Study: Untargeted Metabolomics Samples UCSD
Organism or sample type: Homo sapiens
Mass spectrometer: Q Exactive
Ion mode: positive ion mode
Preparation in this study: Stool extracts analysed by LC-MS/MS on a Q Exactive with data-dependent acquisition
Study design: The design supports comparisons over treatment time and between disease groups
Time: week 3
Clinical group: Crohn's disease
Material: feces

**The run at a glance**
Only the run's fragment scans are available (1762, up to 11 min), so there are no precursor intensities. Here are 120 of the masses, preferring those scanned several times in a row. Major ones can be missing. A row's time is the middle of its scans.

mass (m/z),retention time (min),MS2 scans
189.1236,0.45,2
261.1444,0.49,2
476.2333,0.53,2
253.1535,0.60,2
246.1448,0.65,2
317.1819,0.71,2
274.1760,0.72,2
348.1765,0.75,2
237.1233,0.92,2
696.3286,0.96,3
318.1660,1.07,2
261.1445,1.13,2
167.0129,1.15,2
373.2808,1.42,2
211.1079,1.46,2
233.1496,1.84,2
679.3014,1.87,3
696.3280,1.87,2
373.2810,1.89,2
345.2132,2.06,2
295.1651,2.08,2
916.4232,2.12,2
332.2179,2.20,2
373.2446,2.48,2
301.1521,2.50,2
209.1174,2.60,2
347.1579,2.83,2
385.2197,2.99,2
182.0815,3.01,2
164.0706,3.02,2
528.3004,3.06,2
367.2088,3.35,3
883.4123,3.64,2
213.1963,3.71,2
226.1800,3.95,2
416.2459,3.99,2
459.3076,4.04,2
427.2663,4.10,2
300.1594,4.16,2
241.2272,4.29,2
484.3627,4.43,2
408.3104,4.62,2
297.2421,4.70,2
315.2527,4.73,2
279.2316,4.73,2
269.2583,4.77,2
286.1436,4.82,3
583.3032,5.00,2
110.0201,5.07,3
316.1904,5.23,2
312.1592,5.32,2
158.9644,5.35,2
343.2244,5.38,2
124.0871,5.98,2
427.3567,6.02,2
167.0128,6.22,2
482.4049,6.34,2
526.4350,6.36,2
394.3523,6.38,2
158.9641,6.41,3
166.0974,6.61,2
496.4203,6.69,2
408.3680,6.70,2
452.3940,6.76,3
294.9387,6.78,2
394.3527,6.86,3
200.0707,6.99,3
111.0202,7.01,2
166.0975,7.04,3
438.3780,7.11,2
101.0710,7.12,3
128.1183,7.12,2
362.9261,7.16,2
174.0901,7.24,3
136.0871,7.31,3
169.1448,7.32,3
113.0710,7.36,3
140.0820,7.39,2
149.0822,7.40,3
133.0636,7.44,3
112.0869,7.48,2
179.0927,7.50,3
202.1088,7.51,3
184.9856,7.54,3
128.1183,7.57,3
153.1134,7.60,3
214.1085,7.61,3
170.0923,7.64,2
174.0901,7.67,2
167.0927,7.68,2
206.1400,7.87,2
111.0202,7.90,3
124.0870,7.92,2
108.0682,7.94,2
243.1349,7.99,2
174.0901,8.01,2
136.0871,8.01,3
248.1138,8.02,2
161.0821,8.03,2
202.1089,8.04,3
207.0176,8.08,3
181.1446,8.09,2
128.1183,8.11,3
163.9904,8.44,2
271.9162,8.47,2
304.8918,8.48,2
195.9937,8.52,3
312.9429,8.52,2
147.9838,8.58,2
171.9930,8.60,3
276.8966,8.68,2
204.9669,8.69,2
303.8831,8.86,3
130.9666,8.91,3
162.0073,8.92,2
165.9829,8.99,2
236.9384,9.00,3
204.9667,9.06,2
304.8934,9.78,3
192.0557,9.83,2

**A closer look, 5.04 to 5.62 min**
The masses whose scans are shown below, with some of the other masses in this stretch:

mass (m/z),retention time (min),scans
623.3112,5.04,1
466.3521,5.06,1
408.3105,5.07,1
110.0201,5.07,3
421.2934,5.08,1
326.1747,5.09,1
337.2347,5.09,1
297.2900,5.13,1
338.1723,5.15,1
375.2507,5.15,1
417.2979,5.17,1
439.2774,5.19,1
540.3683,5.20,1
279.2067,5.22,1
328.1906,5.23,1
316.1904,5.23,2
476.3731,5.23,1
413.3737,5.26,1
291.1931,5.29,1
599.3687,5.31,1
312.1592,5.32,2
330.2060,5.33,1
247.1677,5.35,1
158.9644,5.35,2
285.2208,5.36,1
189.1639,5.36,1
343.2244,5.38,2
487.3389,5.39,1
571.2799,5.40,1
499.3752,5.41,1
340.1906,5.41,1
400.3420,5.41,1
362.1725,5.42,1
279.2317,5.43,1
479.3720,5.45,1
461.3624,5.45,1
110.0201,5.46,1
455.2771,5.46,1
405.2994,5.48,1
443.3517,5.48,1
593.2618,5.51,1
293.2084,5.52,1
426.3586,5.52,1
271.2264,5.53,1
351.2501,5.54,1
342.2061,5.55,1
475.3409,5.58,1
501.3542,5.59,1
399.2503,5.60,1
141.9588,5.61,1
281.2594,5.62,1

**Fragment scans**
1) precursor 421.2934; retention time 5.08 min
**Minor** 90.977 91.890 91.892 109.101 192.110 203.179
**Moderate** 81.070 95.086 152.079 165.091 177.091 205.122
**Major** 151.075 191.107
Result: C25H41O5+; most likely C25H40O5 as [M+H]+. No structure assigned.
Fragment ions: 205.122: C13H17O2+; 203.179: C15H23+; 191.107: C12H15O2+; 177.091: C11H13O2+; 165.091: C10H13O2+; 151.075: C9H11O2+; 95.086: C7H11+; 81.070: C6H9+

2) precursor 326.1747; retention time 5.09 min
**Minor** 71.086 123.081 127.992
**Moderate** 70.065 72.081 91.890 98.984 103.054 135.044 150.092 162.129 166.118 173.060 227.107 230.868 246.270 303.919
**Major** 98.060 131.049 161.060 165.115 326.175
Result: Composition C20H24NO3+; not identified further.
Fragment ions: 326.175: C20H24NO3+ precursor; 227.107: C15H15O2+ loss of C5H9NO; 173.060: C11H9O2+; 165.115: C10H15NO+•; 161.060: C10H9O2+; 150.092: C9H12NO+; 135.044: C8H7O2+; 131.049: C9H7O+; 123.081: C8H11O+; 103.054: C8H7+; 98.060: C5H8NO+; 72.081: C4H10N+; 71.086: C5H11+; 70.065: C4H8N+

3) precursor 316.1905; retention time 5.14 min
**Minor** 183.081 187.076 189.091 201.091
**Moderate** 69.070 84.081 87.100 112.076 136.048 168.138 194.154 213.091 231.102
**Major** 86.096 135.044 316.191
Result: Formula C19H25NO3, ion [M+H]+. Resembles piperettine (C1CCCN(C(=O)CCCCC=Cc2ccc3c(c2)OCO3)C1) but not peak for peak; possibly an isomer.
Fragment ions: 316.191: C19H26NO3+ precursor; 231.102: C14H15O3+ loss of C5H11N; 213.091: C14H13O2+; 194.154: C12H20NO+; 189.091: C12H13O2+; 187.076: C12H11O2+; 135.044: C8H7O2+; 112.076: C6H10NO+; 86.096: C5H12N+; 84.081: C5H10N+

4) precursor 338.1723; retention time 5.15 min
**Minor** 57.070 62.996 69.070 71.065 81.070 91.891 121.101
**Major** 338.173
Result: Elutes with scan 3, and the two masses fit one molecule, C19H25NO3, as [M+H]+ there and [M+Na]+ here. So this ion is probably C19H25NNaO3+.
Fragment ions: 338.173: C19H25NNaO3+ precursor; 121.101: C9H13+; 81.070: C6H9+; 69.070: C5H9+; 57.070: C4H9+
Chance of each structure for C19H25NO3 [M+Na]+: Dopamantine, O=C(NCCc1ccc(O)c(O)c1)C12CC3CC(CC(C3)C1)C2 49%; not listed 51%

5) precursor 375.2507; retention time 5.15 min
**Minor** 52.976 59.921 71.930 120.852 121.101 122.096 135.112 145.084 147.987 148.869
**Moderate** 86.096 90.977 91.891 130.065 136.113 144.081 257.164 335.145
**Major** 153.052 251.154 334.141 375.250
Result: By mass alone: 144.081 C10H10N+, 136.113 C9H14N+, 130.065 C9H8N+, 86.096 C5H12N+. Often a marker: 130.065 (indole methylene); isomers are possible.

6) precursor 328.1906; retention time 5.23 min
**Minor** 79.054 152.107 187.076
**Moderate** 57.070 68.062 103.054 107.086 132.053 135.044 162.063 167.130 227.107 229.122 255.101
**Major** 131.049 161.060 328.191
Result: Composition C20H26NO3+; not identified further.
Fragment ions: 328.191: C20H26NO3+ precursor; 255.101: C16H15O3+ loss of C4H11N; 229.122: C15H17O2+ loss of C5H9NO; 227.107: C15H15O2+; 187.076: C12H11O2+; 161.060: C10H9O2+; 135.044: C8H7O2+; 131.049: C9H7O+; 107.086: C8H11+; 103.054: C8H7+; 57.070: C4H9+

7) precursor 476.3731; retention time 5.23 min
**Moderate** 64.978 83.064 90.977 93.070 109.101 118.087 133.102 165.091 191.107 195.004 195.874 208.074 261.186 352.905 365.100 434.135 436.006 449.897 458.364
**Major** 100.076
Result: Composition C29H50NO4+; not identified further.
Fragment ions: 458.364: C29H48NO3+ loss of H2O; 261.186: C17H25O2+; 191.107: C12H15O2+; 165.091: C10H13O2+; 133.102: C10H13+; 118.087: C5H12NO2+; 109.101: C8H13+; 100.076: C5H10NO+; 93.070: C7H9+

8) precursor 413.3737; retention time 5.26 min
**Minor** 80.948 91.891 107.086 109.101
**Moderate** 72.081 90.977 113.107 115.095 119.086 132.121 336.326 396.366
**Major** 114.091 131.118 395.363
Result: C24H49N2O3+; most likely C24H48N2O3 as [M+H]+. No structure assigned.
Fragment ions: 395.363: C24H47N2O2+ loss of H2O; 336.326: C22H42NO+ loss of C2H7NO2; 131.118: C6H15N2O+; 119.086: C9H11+; 114.091: C6H12NO+; 113.107: C6H13N2+; 72.081: C4H10N+
Chance of each structure for C24H48N2O3 [M+H]+: CCCCCCC(O)CCCCCCCCCCC(=O)NCCCCNC(C)=O (in silico) 17%; not listed 83%

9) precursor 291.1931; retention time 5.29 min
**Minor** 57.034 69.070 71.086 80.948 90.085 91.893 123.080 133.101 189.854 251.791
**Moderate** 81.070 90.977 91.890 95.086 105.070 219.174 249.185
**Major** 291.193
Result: By mass alone: 123.080 C8H11O+, 95.086 C7H11+, 81.070 C6H9+, 71.086 C5H11+, 69.070 C5H9+, 57.034 C3H5O+.

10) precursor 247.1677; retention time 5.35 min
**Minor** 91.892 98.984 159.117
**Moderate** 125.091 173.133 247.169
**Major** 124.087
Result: The ion at 124.087 would be the monomer if this is a proton-bound dimer. By mass alone: 173.133 C13H17+, 124.087 C6H10N3+.

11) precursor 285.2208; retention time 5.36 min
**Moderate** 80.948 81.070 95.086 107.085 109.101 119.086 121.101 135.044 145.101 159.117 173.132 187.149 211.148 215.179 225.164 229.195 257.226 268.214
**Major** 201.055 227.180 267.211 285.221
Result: Composition C20H29O+; not identified further.
Fragment ions: 285.221: C20H29O+ precursor; 267.211: C20H27+ loss of H2O; 257.226: C19H29+ loss of CO; 229.195: C17H25+ loss of C3H4O; 227.180: C17H23+ loss of C3H6O; 225.164: C17H21+ loss of C3H8O; 215.179: C16H23+ loss of C4H6O; 211.148: C16H19+ loss of C4H10O; 187.149: C14H19+ loss of C6H10O; 173.132: C13H17+; 159.117: C12H15+; 145.101: C11H13+; 121.101: C9H13+; 119.086: C9H11+; 109.101: C8H13+; 107.085: C8H11+; 95.086: C7H11+; 81.070: C6H9+

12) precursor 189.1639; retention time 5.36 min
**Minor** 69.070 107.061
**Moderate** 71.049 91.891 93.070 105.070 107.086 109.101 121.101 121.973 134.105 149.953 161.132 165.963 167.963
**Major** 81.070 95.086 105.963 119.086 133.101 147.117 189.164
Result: Composition C14H21+; not identified further.
Fragment ions: 189.164: C14H21+ precursor; 161.132: C12H17+ loss of C2H4; 147.117: C11H15+ loss of C3H6; 133.101: C10H13+ loss of C4H8; 121.101: C9H13+ loss of C5H8; 119.086: C9H11+ loss of C5H10; 109.101: C8H13+ loss of C6H8; 107.086: C8H11+ loss of C6H10; 105.070: C8H9+ loss of C6H12; 95.086: C7H11+ loss of C7H10; 93.070: C7H9+ loss of C7H12; 81.070: C6H9+; 69.070: C5H9+

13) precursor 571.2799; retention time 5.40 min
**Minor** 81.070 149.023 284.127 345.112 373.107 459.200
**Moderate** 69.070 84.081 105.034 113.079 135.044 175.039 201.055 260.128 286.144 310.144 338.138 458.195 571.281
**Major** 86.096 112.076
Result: C34H39N2O6+; most likely C34H38N2O6 as [M+H]+. No structure assigned.
Fragment ions: 571.281: C34H39N2O6+ precursor; 458.195: C28H28NO5+; 345.112: C22H17O4+; 338.138: C20H20NO4+; 310.144: C19H20NO3+; 286.144: C17H20NO3+; 260.128: C15H18NO3+; 201.055: C12H9O3+; 175.039: C10H7O3+; 135.044: C8H7O2+; 112.076: C6H10NO+; 105.034: C7H5O+; 86.096: C5H12N+; 84.081: C5H10N+; 69.070: C5H9+
Chance of each structure for C34H38N2O6 [M+H]+: O=C(C1C=CC(c2ccc3c(c2)OCO3)C(C(=O)N2CCCCC2)C1C=Cc1ccc2c(c1)OCO2)N1CCCCC1 18%; Pipercyclobutanamide A(rel), O=C(C=CC1C(C=Cc2ccc3c(c2)OCO3)C(C(=O)N2CCCCC2)C1c1ccc2c(c1)OCO2)N1CCCCC1 9%; O=C(C1C=CC(c2ccc3c(c2)OCO3)C(C=Cc2ccc3c(c2)OCO3)C1C(=O)N1CCCCC1)N1CCCCC1 9%; O=C(C=CC1C(c2ccc3c(c2)OCO3)C=CC(C(=O)N2CCCCC2)C1c1ccc2c(c1)OCO2)N1CCCCC1 8%; O=C(C=CC1C(c2ccc3c(c2)OCO3)C(C=CC(=O)N2CCCCC2)C1c1ccc2c(c1)OCO2)N1CCCCC1 3%; not listed 53%

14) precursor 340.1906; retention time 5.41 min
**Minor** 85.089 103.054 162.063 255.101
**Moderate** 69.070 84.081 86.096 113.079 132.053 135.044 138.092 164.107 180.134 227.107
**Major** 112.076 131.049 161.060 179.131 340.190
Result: Composition C21H26NO3+; not identified further.
Fragment ions: 340.190: C21H26NO3+ precursor; 255.101: C16H15O3+ loss of C5H11N; 227.107: C15H15O2+; 179.131: C11H17NO+•; 164.107: C10H14NO+; 161.060: C10H9O2+; 138.092: C8H12NO+; 135.044: C8H7O2+; 131.049: C9H7O+; 112.076: C6H10NO+; 103.054: C8H7+; 86.096: C5H12N+; 84.081: C5H10N+; 69.070: C5H9+

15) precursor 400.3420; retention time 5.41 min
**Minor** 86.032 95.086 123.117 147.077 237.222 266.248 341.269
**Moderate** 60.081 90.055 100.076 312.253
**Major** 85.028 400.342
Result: Fragments are those of a acylcarnitine. Mass fits CAR 16:0, C23H45NO4, as [M+H]+.
Fragment ions: 400.342: C23H46NO4+ precursor; 341.269: C20H37O4+ loss of C3H9N; 312.253: C18H34NO3+ loss of C5H12O; 100.076: C5H10NO+; 90.055: C3H8NO2+; 85.028: C4H5O2+; 60.081: C3H10N+

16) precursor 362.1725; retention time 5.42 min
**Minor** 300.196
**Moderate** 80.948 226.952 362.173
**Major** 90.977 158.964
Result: Best ion formula, uncertain: C21H25NNaO3+. This ion alone may not settle the call. Some main peaks are unassigned, so the spectrum may be mixed.

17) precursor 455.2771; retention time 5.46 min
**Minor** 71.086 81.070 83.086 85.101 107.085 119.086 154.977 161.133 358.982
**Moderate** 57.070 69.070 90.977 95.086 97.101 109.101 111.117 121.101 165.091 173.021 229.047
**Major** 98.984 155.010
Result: C21H44O8P+; most likely C21H43O8P as [M+H]+. No structure assigned. Likely class: Glycerophospholipids.
Fragment ions: 229.047: C6H14O7P+; 173.021: C3H10O6P+; 165.091: C10H13O2+; 155.010: C3H8O5P+; 121.101: C9H13+; 111.117: C8H15+; 109.101: C8H13+; 98.984: H4O4P+; 97.101: C7H13+; 95.086: C7H11+; 83.086: C6H11+; 81.070: C6H9+; 71.086: C5H11+; 69.070: C5H9+; 57.070: C4H9+

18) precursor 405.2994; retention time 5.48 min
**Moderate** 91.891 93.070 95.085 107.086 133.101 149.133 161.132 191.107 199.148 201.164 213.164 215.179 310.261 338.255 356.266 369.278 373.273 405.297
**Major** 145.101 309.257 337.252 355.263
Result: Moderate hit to methyl (3alpha)-3-hydroxy-12-oxocholan-24-oate, COC(=O)CCC(C)C1CCC2C3CCC4CC(O)CCC4(C)C3CC(=O)C12C; C25H40O4 as [M+H]+. The formula is firmer than the structure.
Fragment ions: 405.297: C25H41O4+ precursor; 373.273: C24H37O3+ loss of CH4O; 369.278: C25H37O2+ loss of 2 H2O; 355.263: C24H35O2+; 337.252: C24H33O+; 309.257: C23H33+; 215.179: C16H23+; 213.164: C16H21+; 201.164: C15H21+; 199.148: C15H19+; 161.132: C12H17+; 149.133: C11H17+; 145.101: C11H13+; 133.101: C10H13+; 107.086: C8H11+; 95.085: C7H11+; 93.070: C7H9+

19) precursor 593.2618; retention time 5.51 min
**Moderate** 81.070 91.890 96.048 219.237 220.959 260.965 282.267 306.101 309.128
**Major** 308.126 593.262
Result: Composition C34H38N2NaO6+; not identified further.
Fragment ions: 593.262: C34H38N2NaO6+ precursor; 308.126: C17H19NNaO3+; 81.070: C6H9+

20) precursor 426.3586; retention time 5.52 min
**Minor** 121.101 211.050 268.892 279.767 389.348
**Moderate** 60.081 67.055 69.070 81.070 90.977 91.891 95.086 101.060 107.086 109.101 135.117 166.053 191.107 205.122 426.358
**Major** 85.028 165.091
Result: Composition C25H48NO4+; not identified further. Likely class: Fatty Acyls. This scan alone may not settle the call.
Fragment ions: 426.358: C25H48NO4+ precursor; 205.122: C13H17O2+; 191.107: C12H15O2+; 165.091: C10H13O2+; 135.117: C10H15+; 121.101: C9H13+; 109.101: C8H13+; 107.086: C8H11+; 101.060: C5H9O2+; 95.086: C7H11+; 85.028: C4H5O2+; 81.070: C6H9+; 69.070: C5H9+; 67.055: C5H7+; 60.081: C3H10N+

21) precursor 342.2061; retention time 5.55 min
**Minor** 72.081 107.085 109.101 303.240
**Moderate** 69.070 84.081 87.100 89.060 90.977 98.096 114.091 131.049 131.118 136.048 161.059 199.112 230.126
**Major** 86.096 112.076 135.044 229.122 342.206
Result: Tentative: Pipernonaline (C21H27NO3, [M+H]+), O=C(C=CCCCCC=Cc1ccc2c(c1)OCO2)N1CCCCC1, or a close isomer.
Fragment ions: 342.206: C21H28NO3+ precursor; 229.122: C15H17O2+; 199.112: C14H15O+; 161.059: C10H9O2+; 135.044: C8H7O2+; 131.049: C9H7O+; 112.076: C6H10NO+; 107.085: C8H11+; 98.096: C6H12N+; 86.096: C5H12N+; 84.081: C5H10N+; 69.070: C5H9+

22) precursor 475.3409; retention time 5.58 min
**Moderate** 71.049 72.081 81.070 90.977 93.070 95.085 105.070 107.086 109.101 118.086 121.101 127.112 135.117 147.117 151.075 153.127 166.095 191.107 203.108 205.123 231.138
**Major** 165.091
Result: Composition C29H47O5+; not identified further.
Fragment ions: 231.138: C15H19O2+; 205.123: C13H17O2+; 203.108: C13H15O2+; 191.107: C12H15O2+; 165.091: C10H13O2+; 153.127: C10H17O+; 151.075: C9H11O2+; 147.117: C11H15+; 135.117: C10H15+; 127.112: C8H15O+; 121.101: C9H13+; 109.101: C8H13+; 107.086: C8H11+; 105.070: C8H9+; 95.085: C7H11+; 93.070: C7H9+; 81.070: C6H9+; 71.049: C4H7O+

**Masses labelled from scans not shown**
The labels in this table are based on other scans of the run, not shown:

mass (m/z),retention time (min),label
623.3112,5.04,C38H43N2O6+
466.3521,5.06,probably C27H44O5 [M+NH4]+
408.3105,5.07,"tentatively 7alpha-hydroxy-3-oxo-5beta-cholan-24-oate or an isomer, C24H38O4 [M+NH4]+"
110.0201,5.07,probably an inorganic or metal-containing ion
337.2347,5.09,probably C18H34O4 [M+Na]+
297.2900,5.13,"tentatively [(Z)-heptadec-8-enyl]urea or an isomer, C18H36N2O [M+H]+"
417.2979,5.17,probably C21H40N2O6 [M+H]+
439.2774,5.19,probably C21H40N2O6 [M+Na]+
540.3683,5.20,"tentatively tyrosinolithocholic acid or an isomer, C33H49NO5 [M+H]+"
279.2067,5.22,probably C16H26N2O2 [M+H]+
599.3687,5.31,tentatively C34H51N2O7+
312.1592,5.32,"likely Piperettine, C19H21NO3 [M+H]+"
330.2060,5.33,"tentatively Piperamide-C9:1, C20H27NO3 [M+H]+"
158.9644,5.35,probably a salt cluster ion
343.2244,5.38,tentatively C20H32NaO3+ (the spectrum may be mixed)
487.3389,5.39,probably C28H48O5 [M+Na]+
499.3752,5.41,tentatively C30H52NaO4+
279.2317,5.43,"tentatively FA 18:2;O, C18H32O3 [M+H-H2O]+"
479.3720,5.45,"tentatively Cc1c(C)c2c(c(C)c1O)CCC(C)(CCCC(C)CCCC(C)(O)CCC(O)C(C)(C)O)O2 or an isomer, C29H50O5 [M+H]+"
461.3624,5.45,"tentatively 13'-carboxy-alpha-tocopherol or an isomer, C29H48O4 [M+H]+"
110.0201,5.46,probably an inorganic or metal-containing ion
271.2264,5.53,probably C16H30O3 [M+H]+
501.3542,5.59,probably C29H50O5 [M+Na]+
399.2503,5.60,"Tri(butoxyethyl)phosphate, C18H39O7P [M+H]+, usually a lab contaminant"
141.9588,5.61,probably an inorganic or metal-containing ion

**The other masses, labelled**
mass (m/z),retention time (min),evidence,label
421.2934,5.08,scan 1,probably C25H40O5 [M+H]+
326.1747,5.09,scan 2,C20H24NO3+
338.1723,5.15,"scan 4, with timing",probably [M+Na]+ of the molecule that gives 316.1904 (tentatively piperettine or an isomer)
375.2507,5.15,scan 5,not assigned
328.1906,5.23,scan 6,C20H26NO3+
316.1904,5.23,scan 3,"tentatively piperettine or an isomer, C19H25NO3 [M+H]+"
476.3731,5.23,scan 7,C29H50NO4+
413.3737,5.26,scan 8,probably C24H48N2O3 [M+H]+
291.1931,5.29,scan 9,not assigned
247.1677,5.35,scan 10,not assigned
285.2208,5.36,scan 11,C20H29O+
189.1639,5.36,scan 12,C14H21+
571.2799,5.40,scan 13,probably C34H38N2O6 [M+H]+
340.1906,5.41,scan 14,C21H26NO3+
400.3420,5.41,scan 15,"CAR 16:0, C23H45NO4 [M+H]+"
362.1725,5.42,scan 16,tentatively C21H25NNaO3+ (the spectrum may be mixed)
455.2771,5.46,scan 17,probably C21H43O8P [M+H]+
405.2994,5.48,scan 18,"tentatively methyl (3alpha)-3-hydroxy-12-oxocholan-24-oate or an isomer, C25H40O4 [M+H]+"
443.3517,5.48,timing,probably [M+H-H2O]+ of the molecule that gives 461.3624 (tentatively 13'-carboxy-alpha-tocopherol or an isomer)
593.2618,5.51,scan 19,C34H38N2NaO6+
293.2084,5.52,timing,probably [M+Na]+ of the molecule that gives 271.2264 (C16H30O3)
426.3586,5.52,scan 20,probably C25H48NO4+
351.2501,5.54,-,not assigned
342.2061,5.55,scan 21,"tentatively Pipernonaline or an isomer, C21H27NO3 [M+H]+"
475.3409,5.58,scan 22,C29H47O5+
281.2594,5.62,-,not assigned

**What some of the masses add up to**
- At 5.23 min, 2 masses probably come from one molecule, tentatively piperettine or an isomer (C19H25NO3): 316.1904 [M+H]+ and 338.1723 [M+Na]+.
- At 5.45 min, 2 masses probably come from one molecule, tentatively 13'-carboxy-alpha-tocopherol or an isomer (C29H48O4): 461.3624 [M+H]+ and 443.3517 [M+H-H2O]+.
- At 5.53 min, 2 masses probably come from one molecule, C16H30O3: 271.2264 [M+H]+ and 293.2084 [M+Na]+.